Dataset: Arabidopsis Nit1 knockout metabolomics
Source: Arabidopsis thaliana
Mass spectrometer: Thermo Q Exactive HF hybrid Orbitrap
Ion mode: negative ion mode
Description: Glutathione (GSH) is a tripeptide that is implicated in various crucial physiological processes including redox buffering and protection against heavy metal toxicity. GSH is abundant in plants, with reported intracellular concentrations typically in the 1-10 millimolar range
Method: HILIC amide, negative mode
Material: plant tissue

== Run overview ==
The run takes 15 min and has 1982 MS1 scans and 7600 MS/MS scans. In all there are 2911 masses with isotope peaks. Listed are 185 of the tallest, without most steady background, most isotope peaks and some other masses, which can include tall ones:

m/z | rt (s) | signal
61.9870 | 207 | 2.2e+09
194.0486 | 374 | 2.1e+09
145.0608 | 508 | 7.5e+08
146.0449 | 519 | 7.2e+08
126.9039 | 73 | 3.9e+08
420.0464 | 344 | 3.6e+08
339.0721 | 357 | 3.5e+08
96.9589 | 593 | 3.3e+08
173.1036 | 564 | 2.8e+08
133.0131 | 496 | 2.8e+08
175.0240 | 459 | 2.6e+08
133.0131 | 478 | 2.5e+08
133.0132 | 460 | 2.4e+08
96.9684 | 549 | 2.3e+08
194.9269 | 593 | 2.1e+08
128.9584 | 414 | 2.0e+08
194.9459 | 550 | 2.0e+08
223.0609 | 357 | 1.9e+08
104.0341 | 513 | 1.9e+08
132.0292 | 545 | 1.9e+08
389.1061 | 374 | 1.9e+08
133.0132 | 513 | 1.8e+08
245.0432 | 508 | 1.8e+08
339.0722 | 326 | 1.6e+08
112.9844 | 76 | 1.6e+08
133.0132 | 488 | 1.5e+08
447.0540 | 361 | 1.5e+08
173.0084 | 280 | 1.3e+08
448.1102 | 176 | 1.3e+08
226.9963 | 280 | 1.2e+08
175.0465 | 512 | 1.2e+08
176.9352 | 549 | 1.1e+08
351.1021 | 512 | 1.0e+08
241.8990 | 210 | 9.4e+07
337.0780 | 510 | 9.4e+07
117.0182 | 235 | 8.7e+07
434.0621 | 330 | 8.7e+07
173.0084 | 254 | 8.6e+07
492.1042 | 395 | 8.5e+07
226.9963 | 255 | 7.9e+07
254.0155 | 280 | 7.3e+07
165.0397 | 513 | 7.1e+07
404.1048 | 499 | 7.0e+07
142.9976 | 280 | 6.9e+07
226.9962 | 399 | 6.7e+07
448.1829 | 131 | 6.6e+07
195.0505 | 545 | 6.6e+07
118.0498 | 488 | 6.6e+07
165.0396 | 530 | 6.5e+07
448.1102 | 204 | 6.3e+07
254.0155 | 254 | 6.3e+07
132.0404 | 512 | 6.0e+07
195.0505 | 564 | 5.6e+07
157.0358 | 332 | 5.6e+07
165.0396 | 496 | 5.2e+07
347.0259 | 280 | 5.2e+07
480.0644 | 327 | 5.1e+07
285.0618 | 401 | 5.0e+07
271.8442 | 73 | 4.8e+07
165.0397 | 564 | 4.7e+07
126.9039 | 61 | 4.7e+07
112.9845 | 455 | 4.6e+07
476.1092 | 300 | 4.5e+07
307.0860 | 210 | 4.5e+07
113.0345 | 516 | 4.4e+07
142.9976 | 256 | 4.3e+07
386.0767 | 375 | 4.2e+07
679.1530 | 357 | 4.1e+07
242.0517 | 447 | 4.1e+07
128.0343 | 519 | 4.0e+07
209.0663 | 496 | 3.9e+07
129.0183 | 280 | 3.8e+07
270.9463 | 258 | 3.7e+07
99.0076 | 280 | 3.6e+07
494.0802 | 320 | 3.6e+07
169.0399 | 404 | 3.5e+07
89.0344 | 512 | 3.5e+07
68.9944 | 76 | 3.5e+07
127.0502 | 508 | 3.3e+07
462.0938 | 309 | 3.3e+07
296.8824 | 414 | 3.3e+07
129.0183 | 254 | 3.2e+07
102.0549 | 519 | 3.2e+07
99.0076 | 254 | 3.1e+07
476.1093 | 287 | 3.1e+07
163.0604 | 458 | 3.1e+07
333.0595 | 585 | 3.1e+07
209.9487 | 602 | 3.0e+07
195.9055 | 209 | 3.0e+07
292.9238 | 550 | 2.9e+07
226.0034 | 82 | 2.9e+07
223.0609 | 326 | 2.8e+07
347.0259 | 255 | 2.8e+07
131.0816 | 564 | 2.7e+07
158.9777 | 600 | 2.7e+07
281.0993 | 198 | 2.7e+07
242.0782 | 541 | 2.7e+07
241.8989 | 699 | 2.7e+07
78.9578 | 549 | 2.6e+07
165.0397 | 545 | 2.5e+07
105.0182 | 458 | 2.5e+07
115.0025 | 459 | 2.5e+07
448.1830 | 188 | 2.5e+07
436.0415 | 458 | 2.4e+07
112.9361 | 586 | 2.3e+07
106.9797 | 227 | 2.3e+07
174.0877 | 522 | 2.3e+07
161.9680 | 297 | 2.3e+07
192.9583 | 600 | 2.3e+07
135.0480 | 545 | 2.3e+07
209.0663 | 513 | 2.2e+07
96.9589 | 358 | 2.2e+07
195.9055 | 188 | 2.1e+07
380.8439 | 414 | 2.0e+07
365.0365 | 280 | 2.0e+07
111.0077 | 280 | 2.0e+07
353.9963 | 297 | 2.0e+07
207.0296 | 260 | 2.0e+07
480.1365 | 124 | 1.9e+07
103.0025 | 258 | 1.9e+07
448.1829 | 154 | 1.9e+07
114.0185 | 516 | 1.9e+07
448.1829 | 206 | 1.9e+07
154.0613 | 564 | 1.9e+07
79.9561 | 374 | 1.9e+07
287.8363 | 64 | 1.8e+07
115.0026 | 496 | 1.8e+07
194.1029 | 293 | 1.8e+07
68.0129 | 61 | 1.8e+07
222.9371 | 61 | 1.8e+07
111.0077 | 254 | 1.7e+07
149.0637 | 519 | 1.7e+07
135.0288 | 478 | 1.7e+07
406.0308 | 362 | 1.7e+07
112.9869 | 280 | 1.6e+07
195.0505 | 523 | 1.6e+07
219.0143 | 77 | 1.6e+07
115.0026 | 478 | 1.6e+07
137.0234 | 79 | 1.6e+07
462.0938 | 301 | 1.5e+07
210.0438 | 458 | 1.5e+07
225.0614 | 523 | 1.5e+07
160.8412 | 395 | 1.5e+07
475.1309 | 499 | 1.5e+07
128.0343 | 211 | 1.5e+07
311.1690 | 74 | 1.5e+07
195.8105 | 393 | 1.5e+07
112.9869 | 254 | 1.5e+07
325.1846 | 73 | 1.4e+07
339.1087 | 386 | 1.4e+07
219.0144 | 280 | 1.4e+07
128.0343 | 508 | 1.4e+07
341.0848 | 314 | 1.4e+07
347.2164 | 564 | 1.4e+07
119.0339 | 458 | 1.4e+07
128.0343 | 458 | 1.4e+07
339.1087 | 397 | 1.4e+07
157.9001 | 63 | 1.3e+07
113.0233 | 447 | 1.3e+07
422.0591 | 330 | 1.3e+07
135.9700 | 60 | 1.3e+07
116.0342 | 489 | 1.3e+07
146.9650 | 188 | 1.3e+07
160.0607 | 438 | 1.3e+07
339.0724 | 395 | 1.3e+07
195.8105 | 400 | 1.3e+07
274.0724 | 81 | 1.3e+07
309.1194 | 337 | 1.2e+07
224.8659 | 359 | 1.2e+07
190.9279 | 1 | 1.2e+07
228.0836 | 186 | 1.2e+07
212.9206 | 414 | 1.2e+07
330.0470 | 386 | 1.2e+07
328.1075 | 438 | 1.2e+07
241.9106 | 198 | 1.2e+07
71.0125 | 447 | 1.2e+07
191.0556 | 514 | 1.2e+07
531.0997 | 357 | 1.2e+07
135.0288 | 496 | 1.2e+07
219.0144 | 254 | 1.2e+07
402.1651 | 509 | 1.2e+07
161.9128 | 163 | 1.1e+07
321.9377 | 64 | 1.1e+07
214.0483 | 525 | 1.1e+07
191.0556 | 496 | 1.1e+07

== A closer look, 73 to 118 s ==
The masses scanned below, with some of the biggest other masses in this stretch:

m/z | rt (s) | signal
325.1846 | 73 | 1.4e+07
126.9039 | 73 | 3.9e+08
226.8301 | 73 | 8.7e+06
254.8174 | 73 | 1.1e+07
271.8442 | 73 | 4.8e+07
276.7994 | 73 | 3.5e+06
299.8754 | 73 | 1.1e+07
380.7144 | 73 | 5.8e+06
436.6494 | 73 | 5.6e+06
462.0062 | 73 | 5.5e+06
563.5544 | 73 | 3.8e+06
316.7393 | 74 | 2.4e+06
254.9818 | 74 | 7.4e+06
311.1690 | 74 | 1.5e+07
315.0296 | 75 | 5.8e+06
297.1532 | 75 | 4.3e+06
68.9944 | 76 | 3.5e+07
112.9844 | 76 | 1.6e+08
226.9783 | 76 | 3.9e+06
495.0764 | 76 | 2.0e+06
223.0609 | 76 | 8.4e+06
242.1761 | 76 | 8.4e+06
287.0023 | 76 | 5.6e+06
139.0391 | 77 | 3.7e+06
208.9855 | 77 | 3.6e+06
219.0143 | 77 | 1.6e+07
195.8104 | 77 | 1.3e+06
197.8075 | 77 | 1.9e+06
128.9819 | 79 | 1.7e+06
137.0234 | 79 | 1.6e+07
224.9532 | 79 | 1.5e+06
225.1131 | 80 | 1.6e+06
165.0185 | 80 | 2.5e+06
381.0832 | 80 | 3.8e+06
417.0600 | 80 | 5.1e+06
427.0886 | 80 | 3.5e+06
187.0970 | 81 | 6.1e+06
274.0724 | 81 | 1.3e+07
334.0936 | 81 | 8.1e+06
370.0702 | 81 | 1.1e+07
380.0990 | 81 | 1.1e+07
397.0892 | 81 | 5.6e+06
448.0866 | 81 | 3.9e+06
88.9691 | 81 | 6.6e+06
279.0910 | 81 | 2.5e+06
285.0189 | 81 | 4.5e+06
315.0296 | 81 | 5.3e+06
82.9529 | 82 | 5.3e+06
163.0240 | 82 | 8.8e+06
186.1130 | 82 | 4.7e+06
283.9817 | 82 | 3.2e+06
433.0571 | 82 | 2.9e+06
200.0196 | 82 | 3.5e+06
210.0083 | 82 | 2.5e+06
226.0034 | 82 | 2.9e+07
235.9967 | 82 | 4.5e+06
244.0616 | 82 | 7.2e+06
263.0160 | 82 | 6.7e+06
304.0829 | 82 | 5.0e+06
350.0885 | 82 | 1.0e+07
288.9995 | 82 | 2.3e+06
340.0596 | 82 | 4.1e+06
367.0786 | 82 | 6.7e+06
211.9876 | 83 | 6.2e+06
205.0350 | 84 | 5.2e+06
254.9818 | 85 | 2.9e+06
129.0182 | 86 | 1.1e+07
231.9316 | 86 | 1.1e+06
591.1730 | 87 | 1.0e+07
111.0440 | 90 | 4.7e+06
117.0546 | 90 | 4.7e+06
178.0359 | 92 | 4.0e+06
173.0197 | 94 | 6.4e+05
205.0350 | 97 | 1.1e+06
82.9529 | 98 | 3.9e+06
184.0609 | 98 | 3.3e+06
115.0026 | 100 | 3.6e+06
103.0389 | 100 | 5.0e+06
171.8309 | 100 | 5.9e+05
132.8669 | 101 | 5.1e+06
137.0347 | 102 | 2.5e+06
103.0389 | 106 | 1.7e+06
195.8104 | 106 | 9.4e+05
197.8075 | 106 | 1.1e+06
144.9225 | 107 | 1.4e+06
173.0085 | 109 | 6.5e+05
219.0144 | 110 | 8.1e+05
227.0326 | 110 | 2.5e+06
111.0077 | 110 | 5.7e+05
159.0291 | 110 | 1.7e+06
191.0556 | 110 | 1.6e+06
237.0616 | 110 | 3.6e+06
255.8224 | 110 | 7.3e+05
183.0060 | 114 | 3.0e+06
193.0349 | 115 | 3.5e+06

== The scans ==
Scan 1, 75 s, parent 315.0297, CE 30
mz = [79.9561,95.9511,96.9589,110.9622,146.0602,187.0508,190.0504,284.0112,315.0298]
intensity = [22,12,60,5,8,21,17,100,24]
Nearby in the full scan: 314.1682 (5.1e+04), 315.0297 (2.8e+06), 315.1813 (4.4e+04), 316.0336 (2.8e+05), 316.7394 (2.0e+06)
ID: Tentative composition C11H11N2O7S-. Confidence 0.66.
Fragment ions: m/z 96.9589 HO4S-; m/z 146.0602 C9H8NO-; m/z 187.0508 C10H7N2O2-; m/z 190.0504 C10H8NO3-; m/z 315.0298 C11H11N2O7S- precursor

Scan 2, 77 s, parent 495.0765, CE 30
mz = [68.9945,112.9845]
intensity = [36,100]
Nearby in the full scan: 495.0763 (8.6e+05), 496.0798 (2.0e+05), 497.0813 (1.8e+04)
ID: Reads as inorganic or metal-containing ion. Confidence 0.65.

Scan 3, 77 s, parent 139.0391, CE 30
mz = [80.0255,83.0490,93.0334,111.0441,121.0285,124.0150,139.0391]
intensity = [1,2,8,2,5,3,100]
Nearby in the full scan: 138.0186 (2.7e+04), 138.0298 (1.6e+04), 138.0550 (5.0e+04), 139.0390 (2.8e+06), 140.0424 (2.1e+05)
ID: Composition C7H7O3-; not identified further. Confidence 1.00. Likely class: Phenols.
Fragment ions: m/z 83.0490 C5H7O- (C2O2 lost); m/z 93.0334 C6H5O- (CH2O2 lost); m/z 111.0441 C6H7O2- (CO lost); m/z 121.0285 C7H5O2- (H2O lost); m/z 139.0391 C7H7O3- precursor

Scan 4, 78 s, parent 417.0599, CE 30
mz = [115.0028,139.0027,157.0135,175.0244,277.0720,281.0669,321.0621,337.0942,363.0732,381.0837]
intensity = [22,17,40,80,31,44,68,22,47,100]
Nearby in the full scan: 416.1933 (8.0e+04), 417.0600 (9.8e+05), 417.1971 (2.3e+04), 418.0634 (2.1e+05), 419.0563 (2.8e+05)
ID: Composition C17H18ClO10-; not identified further. This ion alone may not settle the call.

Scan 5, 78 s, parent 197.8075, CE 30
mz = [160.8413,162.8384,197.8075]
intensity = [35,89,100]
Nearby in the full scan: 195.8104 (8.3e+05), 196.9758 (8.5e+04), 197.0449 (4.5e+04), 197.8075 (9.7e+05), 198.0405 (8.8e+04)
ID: Reads as inorganic or metal-containing ion. A better scan would help confirm this. Confidence 0.78.

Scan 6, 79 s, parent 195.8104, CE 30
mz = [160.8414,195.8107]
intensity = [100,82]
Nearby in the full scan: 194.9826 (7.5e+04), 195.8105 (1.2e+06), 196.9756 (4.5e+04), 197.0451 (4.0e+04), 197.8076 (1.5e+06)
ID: Reads as inorganic or metal-containing ion. Confidence 0.80.

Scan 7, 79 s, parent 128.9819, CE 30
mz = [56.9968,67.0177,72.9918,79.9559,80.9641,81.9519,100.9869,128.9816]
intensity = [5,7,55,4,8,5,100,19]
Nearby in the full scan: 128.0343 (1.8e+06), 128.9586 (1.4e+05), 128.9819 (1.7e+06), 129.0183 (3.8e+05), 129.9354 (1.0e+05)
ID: C4HO5-; most likely C4H2O5 as [M-H]-. No structure assigned. Confidence 0.76.
Fragment ions: m/z 56.9968 C2HO2- (C2O3 lost); m/z 72.9918 C2HO3- (C2O2 lost); m/z 100.9869 C3HO4- (CO lost); m/z 128.9816 C4HO5- precursor

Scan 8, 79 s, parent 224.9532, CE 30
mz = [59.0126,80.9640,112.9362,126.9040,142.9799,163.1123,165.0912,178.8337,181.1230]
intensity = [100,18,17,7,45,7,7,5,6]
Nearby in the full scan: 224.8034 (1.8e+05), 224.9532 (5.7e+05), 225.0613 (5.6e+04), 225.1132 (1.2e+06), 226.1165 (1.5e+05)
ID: C5H5O6S2-; most likely C5H6O6S2 as [M-H]-. No structure assigned. Confidence 0.96.
Fragment ions: m/z 59.0126 C2H3O2-; m/z 80.9640 HO3S-; m/z 112.9362 HO3S2-; m/z 142.9799 C5H3O3S- (H2O3S lost)
Ranked candidates for C5H6O6S2 [M-H]-: 0.14 Cc1oc(=O)oc1CSS(=O)(=O)O (in silico); 0.86 none of these

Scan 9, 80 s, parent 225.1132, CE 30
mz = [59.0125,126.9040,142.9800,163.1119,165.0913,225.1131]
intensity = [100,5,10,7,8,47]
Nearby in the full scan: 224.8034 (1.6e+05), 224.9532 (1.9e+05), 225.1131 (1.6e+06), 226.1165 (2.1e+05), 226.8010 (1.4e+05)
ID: C12H17O4-; most likely C12H18O4 as [M-H]-. No structure assigned. Confidence 0.97.
Fragment ions: m/z 59.0125 C2H3O2-; m/z 163.1119 C11H15O- (CH2O3 lost); m/z 165.0913 C10H13O2- (C2H4O2 lost); m/z 225.1131 C12H17O4- precursor
Ranked candidates for C12H18O4 [M-H]-: 0.41 12-hydroxyjasmonic acid, O=C(O)CC1CCC(=O)C1CC=CCCO; 0.06 4'-hydroxyjasmonic acid, CC(O)C=CCC1C(=O)CCC1CC(=O)O; 0.53 none of these

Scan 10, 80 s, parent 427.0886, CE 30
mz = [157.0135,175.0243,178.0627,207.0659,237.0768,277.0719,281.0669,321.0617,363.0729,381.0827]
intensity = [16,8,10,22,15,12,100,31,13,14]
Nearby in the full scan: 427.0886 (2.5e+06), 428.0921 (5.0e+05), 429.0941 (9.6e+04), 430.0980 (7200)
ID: Elutes with scan 4, and the two masses fit one molecule, C17H18O10, as [M+Cl]- there and [M+HCOO]- here. So this ion is probably C18H19O12-.
Fragment ions: m/z 157.0135 C6H5O5-; m/z 175.0243 C6H7O6-; m/z 207.0659 C11H11O4-; m/z 237.0768 C12H13O5-; m/z 277.0719 C14H13O6-; m/z 281.0669 C13H13O7-; m/z 321.0617 C15H13O8-; m/z 381.0827 C17H17O10- (CH2O2 lost)

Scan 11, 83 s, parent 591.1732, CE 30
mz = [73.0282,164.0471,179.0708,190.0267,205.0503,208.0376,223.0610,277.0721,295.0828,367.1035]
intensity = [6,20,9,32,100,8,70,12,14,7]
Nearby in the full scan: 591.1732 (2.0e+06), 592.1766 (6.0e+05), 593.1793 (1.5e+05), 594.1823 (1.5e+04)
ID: [M-H]- of C28H32O14; probably Disinapoyl Hexoside, COc1cc(C=CC(=O)OC2OC(CO)C(O)C(O)C2OC(=O)C=Cc2cc(OC)c(O)c(OC)c2)cc(OC)c1O or a near isomer. Confidence 0.88. Likely class: Cinnamic acids and derivatives.
Fragment ions: m/z 73.0282 C3H5O2-; m/z 179.0708 C10H11O3-; m/z 205.0503 C11H9O4-; m/z 223.0610 C11H11O5-; m/z 277.0721 C14H13O6-; m/z 295.0828 C14H15O7-
Ranked candidates for C28H32O14 [M-H]-: 0.26 Disinapoyl Hexoside, COc1cc(C=CC(=O)OC2OC(CO)C(O)C(O)C2OC(=O)C=Cc2cc(OC)c(O)c(OC)c2)cc(OC)c1O; 0.74 none of these

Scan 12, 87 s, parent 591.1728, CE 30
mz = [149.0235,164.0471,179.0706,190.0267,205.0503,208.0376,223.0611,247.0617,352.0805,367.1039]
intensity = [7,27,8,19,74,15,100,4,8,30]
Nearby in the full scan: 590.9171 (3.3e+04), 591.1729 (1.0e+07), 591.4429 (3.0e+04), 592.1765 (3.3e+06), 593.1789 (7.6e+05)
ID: Composition C28H31O14-; not identified further. Confidence 0.99. Likely class: Cinnamic acids and derivatives.
Fragment ions: m/z 149.0235 C8H5O3-; m/z 179.0706 C10H11O3-; m/z 205.0503 C11H9O4-; m/z 223.0611 C11H11O5-

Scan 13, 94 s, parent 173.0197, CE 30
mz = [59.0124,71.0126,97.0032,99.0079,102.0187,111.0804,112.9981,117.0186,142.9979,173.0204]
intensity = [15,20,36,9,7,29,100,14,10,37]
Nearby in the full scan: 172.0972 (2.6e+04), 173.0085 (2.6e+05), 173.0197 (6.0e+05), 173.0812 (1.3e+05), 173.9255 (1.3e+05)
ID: The ion is best explained as C5H5N2O5-.
Fragment ions: m/z 59.0124 C2H3O2-; m/z 71.0126 C3H3O2-; m/z 97.0032 C3HN2O2- (C2H4O3 lost); m/z 102.0187 C3H4NO3- (C2HNO2 lost); m/z 112.9981 C3HN2O3- (C2H4O2 lost); m/z 117.0186 C4H5O4- (CN2O lost); m/z 173.0204 C5H5N2O5- precursor

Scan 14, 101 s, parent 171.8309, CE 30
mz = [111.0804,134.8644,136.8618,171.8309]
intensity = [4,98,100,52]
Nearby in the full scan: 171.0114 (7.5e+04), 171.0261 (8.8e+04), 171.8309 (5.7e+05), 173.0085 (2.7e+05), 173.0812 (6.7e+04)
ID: Reads as inorganic or metal-containing ion. Confidence 0.80.

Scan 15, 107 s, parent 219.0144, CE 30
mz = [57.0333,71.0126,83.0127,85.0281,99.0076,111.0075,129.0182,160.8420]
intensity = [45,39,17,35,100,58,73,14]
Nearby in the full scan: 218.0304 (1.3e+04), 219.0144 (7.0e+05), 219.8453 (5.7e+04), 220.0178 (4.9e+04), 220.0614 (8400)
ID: Composition C7H7O8-; not identified further. Confidence 0.99.
Fragment ions: m/z 57.0333 C3H5O-; m/z 71.0126 C3H3O2-; m/z 83.0127 C4H3O2-; m/z 85.0281 C4H5O2-; m/z 99.0076 C4H3O3-; m/z 111.0075 C5H3O3-; m/z 129.0182 C5H5O4- (C2H2O4 lost)

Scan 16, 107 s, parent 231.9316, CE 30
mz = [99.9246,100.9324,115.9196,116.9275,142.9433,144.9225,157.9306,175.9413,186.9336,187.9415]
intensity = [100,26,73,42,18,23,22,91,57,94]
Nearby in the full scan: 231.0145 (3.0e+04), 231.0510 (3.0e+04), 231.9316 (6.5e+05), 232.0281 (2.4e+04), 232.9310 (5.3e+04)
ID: Reads as inorganic or metal-containing ion. Confidence 0.80.

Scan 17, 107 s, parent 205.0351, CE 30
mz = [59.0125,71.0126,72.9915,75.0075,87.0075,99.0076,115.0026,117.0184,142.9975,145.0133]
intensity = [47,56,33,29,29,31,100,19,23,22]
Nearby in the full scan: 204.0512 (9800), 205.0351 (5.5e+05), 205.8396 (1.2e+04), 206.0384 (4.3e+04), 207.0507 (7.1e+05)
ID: Composition C7H9O7-; not identified further. Confidence 1.00.
Fragment ions: m/z 59.0125 C2H3O2-; m/z 71.0126 C3H3O2-; m/z 72.9915 C2HO3-; m/z 75.0075 C2H3O3-; m/z 87.0075 C3H3O3-; m/z 99.0076 C4H3O3-; m/z 115.0026 C4H3O4- (C3H6O3 lost); m/z 117.0184 C4H5O4- (C3H4O3 lost); m/z 142.9975 C5H3O5- (C2H6O2 lost); m/z 145.0133 C5H5O5- (C2H4O2 lost)

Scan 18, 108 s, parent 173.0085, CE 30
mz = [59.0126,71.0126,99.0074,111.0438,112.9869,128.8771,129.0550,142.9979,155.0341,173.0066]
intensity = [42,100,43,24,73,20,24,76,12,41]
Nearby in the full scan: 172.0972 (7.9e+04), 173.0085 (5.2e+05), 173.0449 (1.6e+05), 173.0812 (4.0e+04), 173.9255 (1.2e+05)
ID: Formula C6H6O6, ion [M-H]-. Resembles Dehydroascorbic acid (O=C1OC(C(O)CO)C(=O)C1=O) but not peak for peak; possibly an isomer. (Organoheterocyclic compounds / Lactones).
Fragment ions: m/z 59.0126 C2H3O2-; m/z 71.0126 C3H3O2-; m/z 99.0074 C4H3O3- (C2H2O3 lost); m/z 112.9869 C4HO4- (C2H4O2 lost); m/z 142.9979 C5H3O5- (CH2O lost); m/z 173.0066 C6H5O6- precursor

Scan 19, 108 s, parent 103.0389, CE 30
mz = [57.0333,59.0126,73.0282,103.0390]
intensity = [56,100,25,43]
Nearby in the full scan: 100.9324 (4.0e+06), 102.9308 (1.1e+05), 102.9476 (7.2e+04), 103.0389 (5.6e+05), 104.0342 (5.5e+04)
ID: Composition C4H7O3-; not identified further. Confidence 1.00.
Fragment ions: m/z 57.0333 C3H5O- (CH2O2 lost); m/z 59.0126 C2H3O2- (C2H4O lost); m/z 73.0282 C3H5O2- (CH2O lost); m/z 103.0390 C4H7O3- precursor

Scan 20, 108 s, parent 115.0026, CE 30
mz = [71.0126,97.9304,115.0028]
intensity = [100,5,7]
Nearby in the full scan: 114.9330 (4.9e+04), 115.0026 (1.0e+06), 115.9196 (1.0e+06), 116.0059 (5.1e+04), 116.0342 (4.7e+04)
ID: Tentatively Fumaric acid, O=C(O)C=CC(=O)O (C4H4O4, [M-H]-). A better scan would help confirm this. Confidence 0.62.
Fragment ions: m/z 71.0126 C3H3O2- (CO2 lost); m/z 115.0028 C4H3O4- precursor
Ranked candidates for C4H4O4 [M-H]-: 0.62 Fumaric acid, O=C(O)C=CC(=O)O; 0.38 none of these

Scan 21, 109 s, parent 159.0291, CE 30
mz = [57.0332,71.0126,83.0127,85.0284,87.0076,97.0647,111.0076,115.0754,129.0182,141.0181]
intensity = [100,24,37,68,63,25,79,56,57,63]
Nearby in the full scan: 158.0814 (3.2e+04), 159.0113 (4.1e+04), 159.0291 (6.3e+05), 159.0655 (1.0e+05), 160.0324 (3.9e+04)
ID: Tentative composition C6H7O5-. Confidence 0.89.
Fragment ions: m/z 57.0332 C3H5O-; m/z 71.0126 C3H3O2- (C3H4O3 lost); m/z 83.0127 C4H3O2- (C2H4O3 lost); m/z 85.0284 C4H5O2- (C2H2O3 lost); m/z 87.0076 C3H3O3- (C3H4O2 lost); m/z 111.0076 C5H3O3- (CH4O2 lost); m/z 129.0182 C5H5O4- (CH2O lost); m/z 141.0181 C6H5O4- (H2O lost)

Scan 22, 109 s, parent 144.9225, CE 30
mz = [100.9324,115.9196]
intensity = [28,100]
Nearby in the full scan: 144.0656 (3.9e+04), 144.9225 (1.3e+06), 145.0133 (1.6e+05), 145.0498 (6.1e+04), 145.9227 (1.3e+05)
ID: Reads as inorganic or metal-containing ion. A better scan would help confirm this. Confidence 0.77.

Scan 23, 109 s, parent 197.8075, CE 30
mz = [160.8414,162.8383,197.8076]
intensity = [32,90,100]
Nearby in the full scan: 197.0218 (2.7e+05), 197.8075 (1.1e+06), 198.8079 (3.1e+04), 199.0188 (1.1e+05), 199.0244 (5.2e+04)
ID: Reads as inorganic or metal-containing ion. A better scan would help confirm this. Confidence 0.78.

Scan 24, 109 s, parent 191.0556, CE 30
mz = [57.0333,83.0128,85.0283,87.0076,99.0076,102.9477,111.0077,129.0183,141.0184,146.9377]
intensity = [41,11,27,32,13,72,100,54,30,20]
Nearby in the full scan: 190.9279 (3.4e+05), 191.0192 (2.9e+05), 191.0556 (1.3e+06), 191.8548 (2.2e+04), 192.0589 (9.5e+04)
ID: C7H11O6-; most likely C7H12O6 as [M-H]-. No structure assigned. Confidence 0.98.
Fragment ions: m/z 57.0333 C3H5O-; m/z 83.0128 C4H3O2-; m/z 85.0283 C4H5O2-; m/z 87.0076 C3H3O3-; m/z 99.0076 C4H3O3- (C3H8O3 lost); m/z 111.0077 C5H3O3-; m/z 129.0183 C5H5O4- (C2H6O2 lost); m/z 141.0184 C6H5O4-
Ranked candidates for C7H12O6 [M-H]-: 0.18 4,5-dihydroxy-2-(hydroxymethyl)-6-methoxyoxan-3-one, COC1OC(CO)C(=O)C(O)C1O; 0.13 3,4-dihydroxy-6-(hydroxymethyl)-5-methoxyoxan-2-one, COC1C(CO)OC(=O)C(O)C1O; 0.07 3,5-dihydroxy-6-(hydroxymethyl)-4-methoxyoxan-2-one, COC1C(O)C(=O)OC(CO)C1O; 0.04 2D-5-O-methyl-2,3,5/4,6-pentahydroxycyclohexanone, COC1C(O)C(=O)C(O)C(O)C1O; 0.58 none of these

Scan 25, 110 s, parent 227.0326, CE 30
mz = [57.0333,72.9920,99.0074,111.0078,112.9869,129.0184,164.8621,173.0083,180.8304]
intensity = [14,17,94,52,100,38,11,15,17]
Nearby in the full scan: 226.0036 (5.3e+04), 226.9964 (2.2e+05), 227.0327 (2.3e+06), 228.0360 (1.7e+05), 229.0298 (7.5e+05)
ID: Comes out with scan 24, and the two masses fit one molecule, C7H12O6, as [M-H]- there and [M+Cl]- here. The ion is then C7H12ClO6-.
Fragment ions: m/z 57.0333 C3H5O-; m/z 72.9920 C2HO3-; m/z 99.0074 C4H3O3-; m/z 111.0078 C5H3O3-; m/z 112.9869 C4HO4-; m/z 129.0184 C5H5O4-

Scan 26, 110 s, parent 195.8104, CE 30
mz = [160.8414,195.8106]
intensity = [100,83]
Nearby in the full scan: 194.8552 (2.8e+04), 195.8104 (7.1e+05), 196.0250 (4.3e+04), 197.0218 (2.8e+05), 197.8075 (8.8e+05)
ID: Reads as inorganic or metal-containing ion. Confidence 0.80.

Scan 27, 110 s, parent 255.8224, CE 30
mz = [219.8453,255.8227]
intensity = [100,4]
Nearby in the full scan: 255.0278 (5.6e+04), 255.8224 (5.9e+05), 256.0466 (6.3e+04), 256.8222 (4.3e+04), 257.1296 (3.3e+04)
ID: Reads as inorganic or metal-containing ion. Confidence 0.80.

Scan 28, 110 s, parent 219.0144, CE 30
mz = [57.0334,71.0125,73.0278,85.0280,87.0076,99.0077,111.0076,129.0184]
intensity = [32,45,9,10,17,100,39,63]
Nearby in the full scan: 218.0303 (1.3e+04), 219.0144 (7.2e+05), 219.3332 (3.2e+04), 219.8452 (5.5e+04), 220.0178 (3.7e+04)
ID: Composition C7H7O8-; not identified further. Confidence 0.99.
Fragment ions: m/z 57.0334 C3H5O-; m/z 71.0125 C3H3O2-; m/z 73.0278 C3H5O2-; m/z 85.0280 C4H5O2-; m/z 87.0076 C3H3O3-; m/z 99.0077 C4H3O3-; m/z 111.0076 C5H3O3-; m/z 129.0184 C5H5O4- (C2H2O4 lost)

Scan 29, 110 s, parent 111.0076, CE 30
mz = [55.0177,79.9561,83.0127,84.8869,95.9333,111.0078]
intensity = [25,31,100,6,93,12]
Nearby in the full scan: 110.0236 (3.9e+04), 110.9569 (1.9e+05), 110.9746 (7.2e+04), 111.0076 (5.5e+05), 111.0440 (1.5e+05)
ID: Composition C5H3O3-; not identified further. May be an in-source fragment. Confidence 1.00.
Fragment ions: m/z 55.0177 C3H3O- (C2O2 lost); m/z 83.0127 C4H3O2- (CO lost); m/z 111.0078 C5H3O3- precursor

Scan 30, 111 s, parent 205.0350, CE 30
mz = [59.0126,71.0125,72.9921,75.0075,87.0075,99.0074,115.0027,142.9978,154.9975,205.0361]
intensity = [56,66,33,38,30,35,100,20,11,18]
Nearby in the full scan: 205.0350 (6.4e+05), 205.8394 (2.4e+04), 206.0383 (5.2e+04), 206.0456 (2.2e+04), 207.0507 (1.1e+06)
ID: Composition C7H9O7-; not identified further. Confidence 1.00.
Fragment ions: m/z 59.0126 C2H3O2-; m/z 71.0125 C3H3O2-; m/z 72.9921 C2HO3-; m/z 75.0075 C2H3O3-; m/z 87.0075 C3H3O3-; m/z 99.0074 C4H3O3-; m/z 115.0027 C4H3O4- (C3H6O3 lost); m/z 142.9978 C5H3O5- (C2H6O2 lost)

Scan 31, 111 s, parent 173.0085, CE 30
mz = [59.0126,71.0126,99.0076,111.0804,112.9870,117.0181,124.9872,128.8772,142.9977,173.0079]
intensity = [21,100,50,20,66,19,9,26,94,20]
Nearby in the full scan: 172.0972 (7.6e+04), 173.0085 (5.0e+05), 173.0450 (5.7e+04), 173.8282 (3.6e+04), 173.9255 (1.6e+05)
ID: C6H6O6, [M-H]-: Dehydroascorbic acid or an isomer (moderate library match). C1(=O)C(=O)C(=O)OC1C(O)CO. Belongs to Organoheterocyclic compounds / Lactones.
Fragment ions: m/z 59.0126 C2H3O2-; m/z 71.0126 C3H3O2-; m/z 99.0076 C4H3O3- (C2H2O3 lost); m/z 112.9870 C4HO4- (C2H4O2 lost); m/z 142.9977 C5H3O5- (CH2O lost); m/z 173.0079 C6H5O6- precursor

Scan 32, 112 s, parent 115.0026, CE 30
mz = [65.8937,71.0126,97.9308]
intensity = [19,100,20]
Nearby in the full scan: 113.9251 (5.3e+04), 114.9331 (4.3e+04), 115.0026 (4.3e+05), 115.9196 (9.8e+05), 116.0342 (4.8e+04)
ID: Tentative composition C4H3O4-. May be an in-source fragment. Confidence 0.54.
Fragment ions: m/z 71.0126 C3H3O2- (CO2 lost)

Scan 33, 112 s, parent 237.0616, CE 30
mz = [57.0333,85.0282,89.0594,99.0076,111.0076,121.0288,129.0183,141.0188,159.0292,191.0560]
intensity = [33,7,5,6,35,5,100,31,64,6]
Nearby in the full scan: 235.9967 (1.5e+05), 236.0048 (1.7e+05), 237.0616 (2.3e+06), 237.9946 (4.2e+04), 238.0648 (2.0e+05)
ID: Comes out with scan 24, and the two masses fit one molecule, C7H12O6, as [M-H]- there and [M+HCOO]- here. So this ion is probably C8H13O8-.
Fragment ions: m/z 57.0333 C3H5O-; m/z 85.0282 C4H5O2-; m/z 89.0594 C4H9O2-; m/z 99.0076 C4H3O3-; m/z 111.0076 C5H3O3-; m/z 121.0288 C7H5O2-; m/z 129.0183 C5H5O4-; m/z 141.0188 C6H5O4-; m/z 159.0292 C6H7O5- (C2H6O3 lost); m/z 191.0560 C7H11O6- (CH2O2 lost)

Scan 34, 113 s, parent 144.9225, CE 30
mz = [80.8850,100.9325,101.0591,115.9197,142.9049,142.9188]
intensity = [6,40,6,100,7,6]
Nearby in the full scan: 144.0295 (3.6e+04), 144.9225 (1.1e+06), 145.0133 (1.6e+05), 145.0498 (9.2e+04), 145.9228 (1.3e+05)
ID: Reads as inorganic or metal-containing ion. Confidence 0.80.

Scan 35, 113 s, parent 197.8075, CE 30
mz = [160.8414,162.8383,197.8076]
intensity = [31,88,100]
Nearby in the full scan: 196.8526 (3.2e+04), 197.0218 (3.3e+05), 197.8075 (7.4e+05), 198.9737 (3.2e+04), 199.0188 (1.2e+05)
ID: Reads as inorganic or metal-containing ion. A better scan would help confirm this. Confidence 0.78.

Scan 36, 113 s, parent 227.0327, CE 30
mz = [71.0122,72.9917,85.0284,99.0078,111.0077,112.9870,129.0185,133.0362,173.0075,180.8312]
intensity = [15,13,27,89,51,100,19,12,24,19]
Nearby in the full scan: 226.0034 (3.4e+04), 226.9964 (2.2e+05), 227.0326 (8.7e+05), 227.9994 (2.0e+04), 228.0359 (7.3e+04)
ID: Comes out with scan 24, and together they fit one molecule, C7H12O6, as [M-H]- there and [M+Cl]- here. So this ion is probably C7H12ClO6-.
Fragment ions: m/z 71.0122 C3H3O2-; m/z 72.9917 C2HO3-; m/z 85.0284 C4H5O2-; m/z 99.0078 C4H3O3-; m/z 111.0077 C5H3O3-; m/z 112.9870 C4HO4-; m/z 129.0185 C5H5O4-

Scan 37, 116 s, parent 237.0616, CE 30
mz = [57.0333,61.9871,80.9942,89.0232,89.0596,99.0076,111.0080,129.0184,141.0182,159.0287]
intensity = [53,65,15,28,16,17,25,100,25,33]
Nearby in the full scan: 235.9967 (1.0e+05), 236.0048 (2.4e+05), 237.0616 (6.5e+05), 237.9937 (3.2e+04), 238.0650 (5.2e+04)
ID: Comes out with scan 24, and the two masses fit one molecule, C7H12O6, as [M-H]- there and [M+HCOO]- here. So this ion is probably C8H13O8-.
Fragment ions: m/z 57.0333 C3H5O-; m/z 89.0232 C3H5O3-; m/z 89.0596 C4H9O2-; m/z 99.0076 C4H3O3-; m/z 111.0080 C5H3O3-; m/z 129.0184 C5H5O4-; m/z 141.0182 C6H5O4-; m/z 159.0287 C6H7O5- (C2H6O3 lost)

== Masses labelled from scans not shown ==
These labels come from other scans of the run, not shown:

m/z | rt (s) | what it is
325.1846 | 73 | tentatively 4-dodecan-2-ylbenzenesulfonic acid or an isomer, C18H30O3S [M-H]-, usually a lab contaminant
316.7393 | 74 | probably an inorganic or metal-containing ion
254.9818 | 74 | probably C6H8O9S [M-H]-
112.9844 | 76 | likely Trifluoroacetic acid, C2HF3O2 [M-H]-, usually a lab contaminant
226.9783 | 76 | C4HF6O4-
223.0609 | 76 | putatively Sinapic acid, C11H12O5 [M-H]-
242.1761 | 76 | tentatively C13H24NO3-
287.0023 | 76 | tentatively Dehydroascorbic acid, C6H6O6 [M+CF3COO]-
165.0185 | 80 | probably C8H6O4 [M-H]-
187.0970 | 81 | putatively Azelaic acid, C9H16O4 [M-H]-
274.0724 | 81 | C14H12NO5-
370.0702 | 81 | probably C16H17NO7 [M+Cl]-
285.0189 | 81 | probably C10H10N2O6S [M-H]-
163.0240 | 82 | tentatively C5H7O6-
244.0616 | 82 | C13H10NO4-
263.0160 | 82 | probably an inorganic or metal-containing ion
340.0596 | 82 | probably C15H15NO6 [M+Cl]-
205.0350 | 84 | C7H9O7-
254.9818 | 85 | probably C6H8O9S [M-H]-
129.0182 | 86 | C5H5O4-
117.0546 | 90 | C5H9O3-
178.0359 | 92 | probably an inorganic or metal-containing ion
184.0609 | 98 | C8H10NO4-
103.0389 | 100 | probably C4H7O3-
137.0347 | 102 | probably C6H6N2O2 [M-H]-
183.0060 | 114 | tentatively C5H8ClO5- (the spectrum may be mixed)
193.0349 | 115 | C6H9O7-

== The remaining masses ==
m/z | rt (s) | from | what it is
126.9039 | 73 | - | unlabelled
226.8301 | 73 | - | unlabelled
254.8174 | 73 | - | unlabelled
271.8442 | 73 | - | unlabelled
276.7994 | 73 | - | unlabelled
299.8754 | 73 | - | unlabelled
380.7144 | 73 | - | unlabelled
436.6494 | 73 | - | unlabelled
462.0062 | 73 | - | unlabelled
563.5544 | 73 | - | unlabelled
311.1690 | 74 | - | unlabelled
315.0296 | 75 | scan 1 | tentatively C11H11N2O7S-
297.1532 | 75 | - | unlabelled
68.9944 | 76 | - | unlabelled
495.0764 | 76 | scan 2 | probably an inorganic or metal-containing ion
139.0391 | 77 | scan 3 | C7H7O3-
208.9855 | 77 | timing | probably [M+Cl]- of the molecule that gives 287.0023 (tentatively Dehydroascorbic acid)
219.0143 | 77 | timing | probably [M+HCOO]- of the molecule that gives 287.0023 (tentatively Dehydroascorbic acid)
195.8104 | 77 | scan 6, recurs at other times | probably an inorganic or metal-containing ion (perhaps background, or a peak's tail)
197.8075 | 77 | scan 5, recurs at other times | probably an inorganic or metal-containing ion (perhaps background, or a peak's tail)
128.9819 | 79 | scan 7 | probably C4H2O5 [M-H]-
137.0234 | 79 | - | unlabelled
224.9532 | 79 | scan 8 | probably C5H6O6S2 [M-H]-
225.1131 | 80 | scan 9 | probably C12H18O4 [M-H]-
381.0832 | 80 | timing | probably [M-H]- of the molecule that gives 417.0600 (C17H18O10)
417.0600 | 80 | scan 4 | probably C17H18ClO10-, which with 381.0832 and 427.0886 fits [M+Cl]- of C17H18O10
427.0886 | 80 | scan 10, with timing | probably [M+HCOO]- of the molecule that gives 417.0600 (C17H18O10)
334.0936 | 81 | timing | probably [M-H]- of the molecule that gives 370.0702 (C16H17NO7)
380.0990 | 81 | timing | probably [M+HCOO]- of the molecule that gives 370.0702 (C16H17NO7)
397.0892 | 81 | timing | probably [M+NO3]- of the molecule that gives 370.0702 (C16H17NO7)
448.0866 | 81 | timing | probably [M+CF3COO]- of the molecule that gives 370.0702 (C16H17NO7)
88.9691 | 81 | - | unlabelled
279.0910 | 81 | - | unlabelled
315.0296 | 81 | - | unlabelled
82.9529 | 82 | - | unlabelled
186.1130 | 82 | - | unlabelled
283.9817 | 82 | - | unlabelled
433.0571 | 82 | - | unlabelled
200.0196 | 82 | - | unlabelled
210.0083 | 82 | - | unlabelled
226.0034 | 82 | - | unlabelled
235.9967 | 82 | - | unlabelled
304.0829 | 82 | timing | probably [M-H]- of the molecule that gives 340.0596 (C15H15NO6)
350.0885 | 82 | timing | probably [M+HCOO]- of the molecule that gives 340.0596 (C15H15NO6)
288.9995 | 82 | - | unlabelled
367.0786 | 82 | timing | probably [M+NO3]- of the molecule that gives 340.0596 (C15H15NO6)
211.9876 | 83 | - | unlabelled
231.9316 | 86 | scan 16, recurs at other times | probably an inorganic or metal-containing ion (perhaps background, or a peak's tail)
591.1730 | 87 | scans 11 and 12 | likely Disinapoyl Hexoside or an isomer, C28H32O14 [M-H]-
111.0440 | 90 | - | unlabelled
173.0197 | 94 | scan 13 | C5H5N2O5-
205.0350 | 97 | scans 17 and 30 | C7H9O7-
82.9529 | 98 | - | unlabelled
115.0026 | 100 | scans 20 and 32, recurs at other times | tentatively Fumaric acid, C4H4O4 [M-H]- (perhaps background, or a peak's tail)
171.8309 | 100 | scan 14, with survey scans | probably an isotope peak of 169.8333
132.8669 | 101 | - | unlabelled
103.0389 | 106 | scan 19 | C4H7O3-
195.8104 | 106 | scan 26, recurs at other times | probably an inorganic or metal-containing ion (perhaps background, or a peak's tail)
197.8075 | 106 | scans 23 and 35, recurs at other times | probably an inorganic or metal-containing ion (perhaps background, or a peak's tail)
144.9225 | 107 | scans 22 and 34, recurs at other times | probably an inorganic or metal-containing ion (perhaps background, or a peak's tail)
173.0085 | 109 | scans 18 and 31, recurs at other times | tentatively Dehydroascorbic acid or an isomer, C6H6O6 [M-H]- (perhaps background, or a peak's tail)
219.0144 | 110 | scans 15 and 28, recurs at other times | C7H7O8- (perhaps background, or a peak's tail)
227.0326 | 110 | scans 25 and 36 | probably C7H12O6 [M+Cl]-
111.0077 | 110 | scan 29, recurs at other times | C5H3O3- (perhaps background, or a peak's tail)
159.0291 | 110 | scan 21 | tentatively C6H7O5-
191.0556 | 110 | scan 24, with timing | probably [M-H]- of the molecule that gives 227.0326 (C7H12O6)
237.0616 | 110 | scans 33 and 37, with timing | probably [M+HCOO]- of the molecule that gives 227.0326 (C7H12O6)
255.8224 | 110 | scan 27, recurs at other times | probably an inorganic or metal-containing ion (perhaps background, or a peak's tail)

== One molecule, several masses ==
- At 76 s, 3 masses probably come from one molecule, tentatively Dehydroascorbic acid (C6H6O6): 287.0023 [M+CF3COO]-, 219.0143 [M+HCOO]- and 208.9855 [M+Cl]-.
- At 80 s, 3 masses probably come from one molecule, C17H18O10: 417.0600 [M+Cl]-, 381.0832 [M-H]- and 427.0886 [M+HCOO]-.
- At 81 s, 5 masses probably come from one molecule, C16H17NO7: 370.0702 [M+Cl]-, 334.0936 [M-H]-, 380.0990 [M+HCOO]-, 397.0892 [M+NO3]- and 448.0866 [M+CF3COO]-.
- At 82 s, 4 masses probably come from one molecule, C15H15NO6: 340.0596 [M+Cl]-, 304.0829 [M-H]-, 350.0885 [M+HCOO]- and 367.0786 [M+NO3]-.
- At 110 s, 3 masses probably come from one molecule, C7H12O6: 227.0326 [M+Cl]-, 191.0556 [M-H]- and 237.0616 [M+HCOO]-.